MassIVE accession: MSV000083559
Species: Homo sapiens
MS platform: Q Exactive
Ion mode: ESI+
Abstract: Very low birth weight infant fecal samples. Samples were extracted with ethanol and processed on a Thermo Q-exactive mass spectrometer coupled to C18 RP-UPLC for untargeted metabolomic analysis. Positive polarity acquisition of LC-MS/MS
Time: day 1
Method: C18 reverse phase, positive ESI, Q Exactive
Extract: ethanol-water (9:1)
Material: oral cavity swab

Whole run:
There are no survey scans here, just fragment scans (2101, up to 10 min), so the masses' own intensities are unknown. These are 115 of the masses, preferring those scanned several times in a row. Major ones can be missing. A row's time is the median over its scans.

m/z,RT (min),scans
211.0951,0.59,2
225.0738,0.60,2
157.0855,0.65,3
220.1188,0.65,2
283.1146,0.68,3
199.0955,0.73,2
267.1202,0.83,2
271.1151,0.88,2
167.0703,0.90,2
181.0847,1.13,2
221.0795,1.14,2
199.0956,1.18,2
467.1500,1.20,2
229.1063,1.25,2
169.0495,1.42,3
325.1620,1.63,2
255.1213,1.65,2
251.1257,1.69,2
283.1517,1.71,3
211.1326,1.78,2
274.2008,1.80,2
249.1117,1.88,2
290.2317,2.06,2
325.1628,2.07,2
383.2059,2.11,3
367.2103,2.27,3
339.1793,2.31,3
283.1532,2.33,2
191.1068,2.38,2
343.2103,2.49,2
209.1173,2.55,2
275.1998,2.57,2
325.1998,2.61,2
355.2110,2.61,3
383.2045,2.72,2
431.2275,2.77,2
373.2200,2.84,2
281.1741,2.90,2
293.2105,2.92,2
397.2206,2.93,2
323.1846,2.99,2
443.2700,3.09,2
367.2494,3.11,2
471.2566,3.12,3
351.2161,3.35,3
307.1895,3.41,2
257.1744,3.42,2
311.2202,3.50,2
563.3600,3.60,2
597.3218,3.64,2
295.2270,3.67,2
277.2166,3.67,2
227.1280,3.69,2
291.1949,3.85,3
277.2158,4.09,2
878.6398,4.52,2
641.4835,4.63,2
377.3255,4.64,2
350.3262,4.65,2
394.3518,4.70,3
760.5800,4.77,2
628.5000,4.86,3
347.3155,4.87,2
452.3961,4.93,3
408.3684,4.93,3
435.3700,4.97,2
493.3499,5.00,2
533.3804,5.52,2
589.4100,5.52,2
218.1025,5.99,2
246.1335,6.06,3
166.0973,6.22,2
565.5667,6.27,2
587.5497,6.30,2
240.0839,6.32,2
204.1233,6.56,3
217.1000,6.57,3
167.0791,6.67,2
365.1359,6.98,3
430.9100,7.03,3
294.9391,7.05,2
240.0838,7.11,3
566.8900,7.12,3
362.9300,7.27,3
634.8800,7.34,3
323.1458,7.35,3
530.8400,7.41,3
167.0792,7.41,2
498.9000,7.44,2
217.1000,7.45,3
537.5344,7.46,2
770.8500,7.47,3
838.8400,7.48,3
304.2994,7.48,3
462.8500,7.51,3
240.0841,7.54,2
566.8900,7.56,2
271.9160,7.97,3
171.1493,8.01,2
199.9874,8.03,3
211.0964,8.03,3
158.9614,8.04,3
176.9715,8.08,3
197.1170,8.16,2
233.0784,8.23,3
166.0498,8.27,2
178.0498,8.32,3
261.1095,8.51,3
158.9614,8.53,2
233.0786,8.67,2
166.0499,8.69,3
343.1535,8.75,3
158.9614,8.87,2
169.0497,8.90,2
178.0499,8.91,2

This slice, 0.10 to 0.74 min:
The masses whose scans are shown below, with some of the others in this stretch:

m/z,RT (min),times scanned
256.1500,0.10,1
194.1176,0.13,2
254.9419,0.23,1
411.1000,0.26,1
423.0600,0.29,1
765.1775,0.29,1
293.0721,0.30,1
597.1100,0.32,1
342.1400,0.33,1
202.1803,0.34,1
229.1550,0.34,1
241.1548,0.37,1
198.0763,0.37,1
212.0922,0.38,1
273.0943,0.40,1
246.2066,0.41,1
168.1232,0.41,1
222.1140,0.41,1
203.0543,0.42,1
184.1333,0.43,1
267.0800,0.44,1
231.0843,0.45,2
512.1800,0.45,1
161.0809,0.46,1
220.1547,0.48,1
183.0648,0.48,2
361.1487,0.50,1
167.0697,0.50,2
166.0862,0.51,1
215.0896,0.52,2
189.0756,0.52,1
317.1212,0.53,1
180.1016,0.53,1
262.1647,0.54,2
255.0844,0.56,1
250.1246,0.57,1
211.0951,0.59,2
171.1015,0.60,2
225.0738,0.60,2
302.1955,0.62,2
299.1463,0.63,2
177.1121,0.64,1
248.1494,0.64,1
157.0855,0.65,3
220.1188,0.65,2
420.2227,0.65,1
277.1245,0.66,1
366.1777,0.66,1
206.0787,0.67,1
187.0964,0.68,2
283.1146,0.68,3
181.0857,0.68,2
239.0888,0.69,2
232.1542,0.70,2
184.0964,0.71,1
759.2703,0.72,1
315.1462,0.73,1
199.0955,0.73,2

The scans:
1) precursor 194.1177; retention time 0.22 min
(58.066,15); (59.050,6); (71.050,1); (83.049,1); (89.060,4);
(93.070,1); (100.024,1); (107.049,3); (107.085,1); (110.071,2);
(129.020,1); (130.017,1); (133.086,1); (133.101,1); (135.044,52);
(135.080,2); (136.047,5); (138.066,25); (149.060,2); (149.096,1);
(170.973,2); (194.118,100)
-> [M]+ of C11H16NO2; a weak lead is (4-carboxyphenyl)methyl-trimethylazanium, C[N+](C)(C)Cc1ccc(C(=O)O)cc1 or something close to it. Estimated probability 0.51.
Possible structures for C11H16NO2 [M]+ (probability): 0.37 (4-carboxyphenyl)methyl-trimethylazanium, C[N+](C)(C)Cc1ccc(C(=O)O)cc1 | 0.06 (3-carboxyphenyl)methyl-trimethylazanium, C[N+](C)(C)Cc1cccc(C(=O)O)c1 | 0.57 not listed
Peak formulas, by exact mass: 58.066 = C3H8N+ | 59.050 = C3H7O+ | 107.049 = C7H7O+ loss of C4H9NO | 135.044 = C8H7O2+ loss of C3H9N | 194.118 = C11H16NO2+ precursor

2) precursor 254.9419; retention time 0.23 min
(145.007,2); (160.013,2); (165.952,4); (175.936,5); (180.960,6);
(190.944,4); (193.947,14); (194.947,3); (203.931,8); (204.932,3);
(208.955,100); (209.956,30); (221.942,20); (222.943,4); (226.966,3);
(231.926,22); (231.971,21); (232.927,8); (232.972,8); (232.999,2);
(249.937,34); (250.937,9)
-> Reads as inorganic or metal-containing ion. Estimated probability 0.80.

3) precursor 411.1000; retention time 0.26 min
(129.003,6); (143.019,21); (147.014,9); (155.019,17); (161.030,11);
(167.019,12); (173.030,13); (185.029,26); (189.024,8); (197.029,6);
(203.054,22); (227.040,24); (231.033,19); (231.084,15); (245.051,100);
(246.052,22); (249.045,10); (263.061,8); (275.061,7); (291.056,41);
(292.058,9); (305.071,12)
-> Tentative formulas, best first: C12H19N4O12+, score 0.15.

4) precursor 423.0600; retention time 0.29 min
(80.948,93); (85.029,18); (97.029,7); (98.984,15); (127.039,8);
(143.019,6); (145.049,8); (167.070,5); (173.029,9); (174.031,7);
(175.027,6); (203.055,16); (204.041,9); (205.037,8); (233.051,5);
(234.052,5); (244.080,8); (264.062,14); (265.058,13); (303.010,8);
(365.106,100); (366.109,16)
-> Low-mass fragments fit 97.029 C5H5O2+, 85.029 C4H5O2+.

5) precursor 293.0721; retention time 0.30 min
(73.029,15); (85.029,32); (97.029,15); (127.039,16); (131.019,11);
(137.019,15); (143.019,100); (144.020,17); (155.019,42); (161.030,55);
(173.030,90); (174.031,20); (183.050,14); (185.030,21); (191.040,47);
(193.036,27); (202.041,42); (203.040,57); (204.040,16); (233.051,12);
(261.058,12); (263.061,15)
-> Losses from the precursor: CH2O to 263.061, C2H4O2 to 233.051, C5H8O4 to 161.030, C6H10O5 to 131.019. Low-mass fragments fit 85.029 C4H5O2+, 73.029 C3H5O2+.

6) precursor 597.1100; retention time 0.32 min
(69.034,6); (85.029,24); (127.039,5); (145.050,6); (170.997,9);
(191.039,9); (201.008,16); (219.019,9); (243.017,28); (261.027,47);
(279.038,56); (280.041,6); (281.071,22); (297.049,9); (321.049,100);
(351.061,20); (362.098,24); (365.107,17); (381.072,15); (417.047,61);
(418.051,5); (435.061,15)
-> Losses from the precursor: C6H12O6 to 417.047. Low-mass fragments fit 85.029 C4H5O2+, 69.034 C4H5O+.

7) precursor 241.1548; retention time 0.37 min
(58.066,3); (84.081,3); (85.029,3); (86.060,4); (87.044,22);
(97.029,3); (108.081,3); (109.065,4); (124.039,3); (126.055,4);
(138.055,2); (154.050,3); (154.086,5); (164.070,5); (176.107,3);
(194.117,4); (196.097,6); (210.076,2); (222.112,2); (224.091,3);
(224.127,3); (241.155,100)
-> C12H21N2O3+; most likely C12H20N2O3 as [M+H]+. No structure assigned. Estimated probability 0.70.
Peak formulas, by exact mass: 58.066 = C3H8N+ | 84.081 = C5H10N+ | 85.029 = C4H5O2+ | 86.060 = C4H8NO+ | 87.044 = C4H7O2+ | 97.029 = C5H5O2+ | 108.081 = C7H10N+ | 109.065 = C7H9O+ | 124.039 = C6H6NO2+ | 126.055 = C6H8NO2+ | 138.055 = C7H8NO2+ | 154.050 = C7H8NO3+ loss of C5H13N | 154.086 = C8H12NO2+ loss of C4H9NO | 164.070 = C9H10NO2+ | 176.107 = C11H14NO+ | 194.117 = C11H16NO2+ loss of CH5NO | 196.097 = C10H14NO3+ loss of C2H7N | 224.127 = C12H18NO3+ loss of NH3 | 241.155 = C12H21N2O3+ precursor

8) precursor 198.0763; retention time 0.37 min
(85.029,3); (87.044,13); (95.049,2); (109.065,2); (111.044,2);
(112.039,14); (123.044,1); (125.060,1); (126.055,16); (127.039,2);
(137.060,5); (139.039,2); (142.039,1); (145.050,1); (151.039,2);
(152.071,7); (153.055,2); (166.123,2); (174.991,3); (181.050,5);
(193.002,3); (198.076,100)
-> The ion is C9H12NO4+. Estimated probability 1.00.
Peak formulas, by exact mass: 85.029 = C4H5O2+ | 87.044 = C4H7O2+ | 95.049 = C6H7O+ | 109.065 = C7H9O+ loss of C2H3NO3 | 111.044 = C6H7O2+ loss of C3H5NO2 | 112.039 = C5H6NO2+ loss of C4H6O2 | 123.044 = C7H7O2+ loss of C2H5NO2 | 125.060 = C7H9O2+ loss of C2H3NO2 | 126.055 = C6H8NO2+ loss of C3H4O2 | 127.039 = C6H7O3+ loss of C3H5NO | 137.060 = C8H9O2+ loss of CH3NO2 | 139.039 = C7H7O3+ loss of C2H5NO | 145.050 = C6H9O4+ loss of C3H3N | 151.039 = C8H7O3+ loss of CH5NO | 152.071 = C8H10NO2+ loss of CH2O2 | 153.055 = C8H9O3+ loss of CH3NO | 181.050 = C9H9O4+ loss of NH3 | 198.076 = C9H12NO4+ precursor

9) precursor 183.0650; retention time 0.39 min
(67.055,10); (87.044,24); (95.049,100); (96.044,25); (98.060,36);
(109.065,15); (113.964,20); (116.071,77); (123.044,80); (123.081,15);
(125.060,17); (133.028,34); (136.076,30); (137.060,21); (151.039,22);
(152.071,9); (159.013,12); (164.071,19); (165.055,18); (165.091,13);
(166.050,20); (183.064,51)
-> [M+H]+ of C9H10O4; best candidate, uncertain: Syringaldehyde, COc1cc(C=O)cc(OC)c1O. A better scan would help confirm this. Estimated probability 0.54.
Possible structures for C9H10O4 [M+H]+ (probability): 0.54 Syringaldehyde, COc1cc(C=O)cc(OC)c1O | 0.46 not listed
Peak formulas, by exact mass: 67.055 = C5H7+ | 87.044 = C4H7O2+ loss of C5H4O2 | 95.049 = C6H7O+ loss of C3H4O3 | 109.065 = C7H9O+ loss of C2H2O3 | 123.044 = C7H7O2+ loss of C2H4O2 | 125.060 = C7H9O2+ loss of C2H2O2 | 133.028 = C8H5O2+ | 137.060 = C8H9O2+ loss of CH2O2 | 151.039 = C8H7O3+ loss of CH4O | 165.055 = C9H9O3+ loss of H2O | 183.064 = C9H11O4+ precursor

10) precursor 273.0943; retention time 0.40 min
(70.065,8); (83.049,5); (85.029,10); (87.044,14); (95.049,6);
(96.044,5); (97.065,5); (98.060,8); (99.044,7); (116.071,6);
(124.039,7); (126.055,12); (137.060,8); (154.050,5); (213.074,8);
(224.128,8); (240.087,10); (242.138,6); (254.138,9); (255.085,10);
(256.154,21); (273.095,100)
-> Losses from the precursor: H2O to 255.085, C2H4O2 to 213.074. Low-mass fragments fit 116.071 C5H10NO2+, 98.060 C5H8NO+, 87.044 C4H7O2+, 85.029 C4H5O2+, 70.065 C4H8N+.

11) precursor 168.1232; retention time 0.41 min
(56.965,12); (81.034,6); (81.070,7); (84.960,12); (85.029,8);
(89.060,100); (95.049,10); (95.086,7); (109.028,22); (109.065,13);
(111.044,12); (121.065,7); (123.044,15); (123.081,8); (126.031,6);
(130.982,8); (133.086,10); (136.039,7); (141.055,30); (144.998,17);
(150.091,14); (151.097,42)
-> C6H18NO4+; most likely C6H14O4 as [M+NH4]+. No structure assigned. Estimated probability 0.99.
Possible structures for C6H14O4 [M+NH4]+ (probability): 0.32 Triethylene glycol, OCCOCCOCCO | 0.68 not listed
Peak formulas, by exact mass: 81.034 = C5H5O+ | 85.029 = C4H5O2+ | 89.060 = C4H9O2+ | 151.097 = C6H15O4+ loss of NH3

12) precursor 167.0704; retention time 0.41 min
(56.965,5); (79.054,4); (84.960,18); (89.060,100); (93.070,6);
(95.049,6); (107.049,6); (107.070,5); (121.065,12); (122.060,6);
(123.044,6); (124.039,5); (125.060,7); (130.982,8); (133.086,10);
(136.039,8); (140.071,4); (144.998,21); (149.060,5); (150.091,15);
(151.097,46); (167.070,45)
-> C9H11O3+; most likely C9H10O3 as [M+H]+. No structure assigned.

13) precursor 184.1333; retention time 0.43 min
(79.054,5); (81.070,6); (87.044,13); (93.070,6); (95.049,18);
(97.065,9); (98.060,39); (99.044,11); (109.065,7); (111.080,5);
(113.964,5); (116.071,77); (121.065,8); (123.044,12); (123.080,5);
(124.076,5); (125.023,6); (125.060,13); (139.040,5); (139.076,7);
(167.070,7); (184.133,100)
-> C10H18NO2+; most likely C10H17NO2 as [M+H]+. No structure assigned. Estimated probability 0.90.
Peak formulas, by exact mass: 79.054 = C6H7+ | 81.070 = C6H9+ | 87.044 = C4H7O2+ loss of C6H11N | 93.070 = C7H9+ loss of C3H9NO2 | 95.049 = C6H7O+ loss of C4H11NO | 97.065 = C6H9O+ loss of C4H9NO | 98.060 = C5H8NO+ loss of C5H10O | 99.044 = C5H7O2+ loss of C5H11N | 109.065 = C7H9O+ loss of C3H9NO | 111.080 = C7H11O+ loss of C3H7NO | 116.071 = C5H10NO2+ loss of C5H8 | 121.065 = C8H9O+ | 124.076 = C7H10NO+ loss of C3H8O | 125.060 = C7H9O2+ loss of C3H9N | 139.076 = C8H11O2+ loss of C2H7N | 184.133 = C10H18NO2+ precursor

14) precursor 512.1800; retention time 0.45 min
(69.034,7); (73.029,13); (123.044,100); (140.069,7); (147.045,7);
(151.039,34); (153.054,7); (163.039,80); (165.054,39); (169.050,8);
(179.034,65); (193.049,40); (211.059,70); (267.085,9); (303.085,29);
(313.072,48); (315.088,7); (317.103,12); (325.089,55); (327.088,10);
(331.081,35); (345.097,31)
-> Low-mass fragments fit 73.029 C3H5O2+, 69.034 C4H5O+.

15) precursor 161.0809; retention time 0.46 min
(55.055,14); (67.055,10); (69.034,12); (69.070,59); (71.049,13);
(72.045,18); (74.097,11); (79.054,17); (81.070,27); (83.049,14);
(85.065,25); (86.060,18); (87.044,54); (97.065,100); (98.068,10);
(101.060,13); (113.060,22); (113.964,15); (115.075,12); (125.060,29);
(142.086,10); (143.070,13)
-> C7H13O4+; most likely C7H12O4 as [M+H]+. No structure assigned. Estimated probability 0.92.
Peak formulas, by exact mass: 55.055 = C4H7+ | 67.055 = C5H7+ loss of C2H6O4 | 69.034 = C4H5O+ loss of C3H8O3 | 69.070 = C5H9+ loss of C2H4O4 | 71.049 = C4H7O+ loss of C3H6O3 | 79.054 = C6H7+ | 81.070 = C6H9+ loss of CH4O4 | 83.049 = C5H7O+ loss of C2H6O3 | 85.065 = C5H9O+ loss of C2H4O3 | 87.044 = C4H7O2+ loss of C3H6O2 | 97.065 = C6H9O+ loss of CH2O2 + H2O | 101.060 = C5H9O2+ loss of C2H4O2 | 113.060 = C6H9O2+ loss of CH4O2 | 115.075 = C6H11O2+ loss of CH2O2 | 125.060 = C7H9O2+ loss of 2 H2O | 143.070 = C7H11O3+ loss of H2O

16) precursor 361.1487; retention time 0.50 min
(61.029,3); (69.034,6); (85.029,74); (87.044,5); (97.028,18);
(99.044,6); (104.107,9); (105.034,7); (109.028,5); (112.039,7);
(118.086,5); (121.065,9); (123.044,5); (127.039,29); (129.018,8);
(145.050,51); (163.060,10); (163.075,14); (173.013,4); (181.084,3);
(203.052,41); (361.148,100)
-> C14H26NaO9+; most likely C14H26O9 as [M+Na]+. No structure assigned. Estimated probability 0.78.
Peak formulas, by exact mass: 69.034 = C4H5O+ | 85.029 = C4H5O2+ | 87.044 = C4H7O2+ | 97.028 = C5H5O2+ | 99.044 = C5H7O2+ | 105.034 = C7H5O+ | 109.028 = C6H5O2+ | 121.065 = C8H9O+ | 123.044 = C7H7O2+ | 127.039 = C6H7O3+ | 129.018 = C5H5O4+ | 145.050 = C6H9O4+ | 163.060 = C6H11O5+ | 163.075 = C10H11O2+ | 203.052 = C6H12NaO6+ | 361.148 = C14H26NaO9+ precursor

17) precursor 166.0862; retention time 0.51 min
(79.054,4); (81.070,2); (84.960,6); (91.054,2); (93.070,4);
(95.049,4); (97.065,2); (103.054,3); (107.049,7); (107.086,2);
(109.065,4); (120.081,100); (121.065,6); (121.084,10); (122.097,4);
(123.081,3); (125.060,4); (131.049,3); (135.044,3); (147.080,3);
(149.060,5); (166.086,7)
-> [M+H]+ of C9H11NO2. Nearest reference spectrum Phenylalanine, NC(Cc1ccccc1)C(=O)O; the fit is partial, so an isomer is as likely.
Peak formulas, by exact mass: 79.054 = C6H7+ loss of C3H5NO2 | 91.054 = C7H7+ loss of C2H5NO2 | 93.070 = C7H9+ loss of C2H3NO2 | 95.049 = C6H7O+ loss of C3H5NO | 103.054 = C8H7+ loss of CH5NO2 | 107.049 = C7H7O+ loss of C2H5NO | 120.081 = C8H10N+ loss of CH2O2 | 131.049 = C9H7O+ loss of H2O + NH3 | 149.060 = C9H9O2+ loss of NH3 | 166.086 = C9H12NO2+ precursor

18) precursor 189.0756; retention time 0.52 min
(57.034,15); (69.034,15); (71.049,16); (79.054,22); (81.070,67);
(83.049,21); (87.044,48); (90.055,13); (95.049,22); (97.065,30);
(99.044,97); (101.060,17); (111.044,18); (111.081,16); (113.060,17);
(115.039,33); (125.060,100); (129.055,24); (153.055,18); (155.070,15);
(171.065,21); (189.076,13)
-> The ion is C8H13O5+. Estimated probability 0.99.
Peak formulas, by exact mass: 57.034 = C3H5O+ | 69.034 = C4H5O+ | 71.049 = C4H7O+ | 79.054 = C6H7+ | 81.070 = C6H9+ | 83.049 = C5H7O+ | 87.044 = C4H7O2+ | 95.049 = C6H7O+ loss of C2H6O4 | 97.065 = C6H9O+ loss of C2H4O4 | 99.044 = C5H7O2+ loss of C3H6O3 | 101.060 = C5H9O2+ loss of C3H4O3 | 111.044 = C6H7O2+ loss of C2H6O3 | 111.081 = C7H11O+ loss of CH2O4 | 113.060 = C6H9O2+ loss of C2H4O3 | 115.039 = C5H7O3+ loss of C3H6O2 | 125.060 = C7H9O2+ loss of CH2O2 + H2O | 129.055 = C6H9O3+ loss of C2H4O2 | 153.055 = C8H9O3+ loss of 2 H2O | 171.065 = C8H11O4+ loss of H2O | 189.076 = C8H13O5+ precursor

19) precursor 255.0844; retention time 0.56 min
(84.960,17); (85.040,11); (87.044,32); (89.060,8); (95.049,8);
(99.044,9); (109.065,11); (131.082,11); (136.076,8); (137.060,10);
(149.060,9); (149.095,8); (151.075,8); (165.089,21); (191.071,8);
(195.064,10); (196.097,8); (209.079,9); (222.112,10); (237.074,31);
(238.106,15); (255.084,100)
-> C10H16NaO6+; most likely C10H16O6 as [M+Na]+. No structure assigned. Estimated probability 0.91.
Peak formulas, by exact mass: 87.044 = C4H7O2+ | 89.060 = C4H9O2+ | 95.049 = C6H7O+ | 99.044 = C5H7O2+ | 109.065 = C7H9O+ | 137.060 = C8H9O2+ | 149.060 = C9H9O2+ | 151.075 = C9H11O2+ | 165.089 = C8H14NaO2+ loss of C2H2O4 | 195.064 = C8H12NaO4+ loss of C2H4O2 | 209.079 = C9H14NaO4+ loss of CH2O2 | 237.074 = C10H14NaO5+ loss of H2O | 255.084 = C10H16NaO6+ precursor

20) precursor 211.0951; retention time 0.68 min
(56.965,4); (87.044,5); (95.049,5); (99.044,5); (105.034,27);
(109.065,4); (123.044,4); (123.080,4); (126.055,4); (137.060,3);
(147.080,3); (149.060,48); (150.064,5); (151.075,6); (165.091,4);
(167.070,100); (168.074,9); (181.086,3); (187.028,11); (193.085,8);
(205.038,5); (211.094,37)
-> Tentative composition C11H15O4+. A better scan would help confirm this. Estimated probability 0.69.
Peak formulas, by exact mass: 87.044 = C4H7O2+ | 95.049 = C6H7O+ | 99.044 = C5H7O2+ | 105.034 = C7H5O+ | 123.044 = C7H7O2+ loss of C4H8O2 | 149.060 = C9H9O2+ loss of C2H6O2 | 151.075 = C9H11O2+ loss of C2H4O2 | 165.091 = C10H13O2+ loss of CH2O2 | 167.070 = C9H11O3+ loss of C2H4O | 193.085 = C11H13O3+ loss of H2O | 211.094 = C11H15O4+ precursor

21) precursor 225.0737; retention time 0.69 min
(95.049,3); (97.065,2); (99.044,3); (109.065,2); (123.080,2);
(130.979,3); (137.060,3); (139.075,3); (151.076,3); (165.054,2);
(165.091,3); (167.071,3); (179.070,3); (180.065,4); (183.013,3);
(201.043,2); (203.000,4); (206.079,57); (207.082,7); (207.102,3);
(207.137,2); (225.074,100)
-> Tentative composition C9H14NaO5+. A better scan would help confirm this.

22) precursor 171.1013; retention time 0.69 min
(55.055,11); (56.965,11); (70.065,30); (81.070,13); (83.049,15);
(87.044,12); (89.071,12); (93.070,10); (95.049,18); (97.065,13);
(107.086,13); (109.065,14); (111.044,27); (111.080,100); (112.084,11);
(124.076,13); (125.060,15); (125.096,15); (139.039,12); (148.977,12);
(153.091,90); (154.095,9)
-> Losses from the precursor: H2O to 153.091, C2H6O to 125.060, C2H4O2 to 111.080, CH2O2 + H2O to 107.086. Low-mass fragments fit 107.086 C8H11+, 93.070 C7H9+, 87.044 C4H7O2+, 81.070 C6H9+, 55.055 C4H7+.

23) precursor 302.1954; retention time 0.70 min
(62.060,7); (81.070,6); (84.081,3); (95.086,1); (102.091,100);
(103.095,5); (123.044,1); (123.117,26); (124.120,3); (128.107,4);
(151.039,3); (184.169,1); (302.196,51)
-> [M+H]+ of C15H27NO5; best candidate, uncertain: CC1(C)CC(OC(=O)CCC(=O)O)CC(C)(C)N1CCO. Estimated probability 0.66.
Possible structures for C15H27NO5 [M+H]+ (probability): 0.66 CC1(C)CC(OC(=O)CCC(=O)O)CC(C)(C)N1CCO | 0.05 CC1(C)CC(O)CC(C)(C)N1CCOC(=O)CCC(=O)O | 0.04 CCON1C(C)(C)CC(OC(=O)CCC(=O)O)CC1(C)C | 0.03 CC(O)N1C(C)(C)CC(OC(=O)CCC(=O)O)CC1(C)C | 0.22 not listed
Peak formulas, by exact mass: 62.060 = C2H8NO+ | 81.070 = C6H9+ | 102.091 = C5H12NO+ | 123.117 = C9H15+ | 302.196 = C15H28NO5+ precursor

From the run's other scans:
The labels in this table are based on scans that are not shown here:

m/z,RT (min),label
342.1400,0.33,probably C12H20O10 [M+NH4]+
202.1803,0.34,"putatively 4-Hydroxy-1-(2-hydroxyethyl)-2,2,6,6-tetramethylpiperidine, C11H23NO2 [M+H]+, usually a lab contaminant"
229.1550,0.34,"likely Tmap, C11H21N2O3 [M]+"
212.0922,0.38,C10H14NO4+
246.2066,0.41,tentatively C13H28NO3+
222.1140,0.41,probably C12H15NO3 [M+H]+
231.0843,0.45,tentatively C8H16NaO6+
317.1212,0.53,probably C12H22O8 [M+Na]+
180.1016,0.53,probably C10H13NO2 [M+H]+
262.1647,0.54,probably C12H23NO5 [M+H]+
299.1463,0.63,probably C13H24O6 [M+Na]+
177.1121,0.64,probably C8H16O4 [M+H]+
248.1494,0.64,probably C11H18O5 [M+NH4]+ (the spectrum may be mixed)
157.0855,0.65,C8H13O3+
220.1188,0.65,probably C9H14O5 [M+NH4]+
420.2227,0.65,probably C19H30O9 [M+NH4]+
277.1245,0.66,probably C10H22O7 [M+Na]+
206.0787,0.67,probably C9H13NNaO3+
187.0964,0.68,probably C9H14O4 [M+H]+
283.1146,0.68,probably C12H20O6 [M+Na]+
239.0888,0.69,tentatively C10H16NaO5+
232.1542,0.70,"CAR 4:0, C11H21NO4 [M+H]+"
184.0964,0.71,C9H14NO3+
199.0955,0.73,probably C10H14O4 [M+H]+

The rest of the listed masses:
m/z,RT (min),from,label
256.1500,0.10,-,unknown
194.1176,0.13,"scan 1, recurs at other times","tentatively (4-carboxyphenyl)methyl-trimethylazanium or an isomer, C11H16NO2 [M]+, usually a lab contaminant (perhaps background, or a peak's tail)"
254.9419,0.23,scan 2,probably an inorganic or metal-containing ion
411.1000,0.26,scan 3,unknown
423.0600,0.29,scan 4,unknown
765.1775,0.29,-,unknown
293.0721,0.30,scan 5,unknown
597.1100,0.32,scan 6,unknown
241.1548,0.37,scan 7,probably C12H20N2O3 [M+H]+
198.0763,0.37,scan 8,C9H12NO4+
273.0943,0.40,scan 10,unknown
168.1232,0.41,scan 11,probably C6H14O4 [M+NH4]+
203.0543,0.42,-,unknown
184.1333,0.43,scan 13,probably C10H17NO2 [M+H]+
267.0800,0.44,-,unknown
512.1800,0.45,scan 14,unknown
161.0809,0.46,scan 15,probably C7H12O4 [M+H]+
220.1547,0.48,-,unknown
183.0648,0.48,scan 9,"tentatively Syringaldehyde, C9H10O4 [M+H]+"
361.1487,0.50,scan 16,probably C14H26O9 [M+Na]+
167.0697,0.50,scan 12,probably C9H10O3 [M+H]+
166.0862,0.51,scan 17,"tentatively Phenylalanine or an isomer, C9H11NO2 [M+H]+"
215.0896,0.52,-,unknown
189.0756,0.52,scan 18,C8H13O5+
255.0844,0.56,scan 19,probably C10H16O6 [M+Na]+
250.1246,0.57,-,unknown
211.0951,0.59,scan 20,tentatively C11H15O4+
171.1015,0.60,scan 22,unknown
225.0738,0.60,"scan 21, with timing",probably [M+Na]+ of the molecule that gives 220.1188 (C9H14O5)
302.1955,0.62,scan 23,"tentatively CC1(C)CC(OC(=O)CCC(=O)O)CC(C)(C)N1CCO, C15H27NO5 [M+H]+, usually a lab contaminant"
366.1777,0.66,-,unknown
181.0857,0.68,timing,probably [M+H-H2O]+ of the molecule that gives 199.0955 (C10H14O4)
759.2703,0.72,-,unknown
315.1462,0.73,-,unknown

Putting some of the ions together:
- At 0.65 min, 2 masses probably come from one molecule, C9H14O5: 220.1188 [M+NH4]+ and 225.0738 [M+Na]+.
- At 0.73 min, 2 masses probably come from one molecule, C10H14O4: 199.0955 [M+H]+ and 181.0857 [M+H-H2O]+.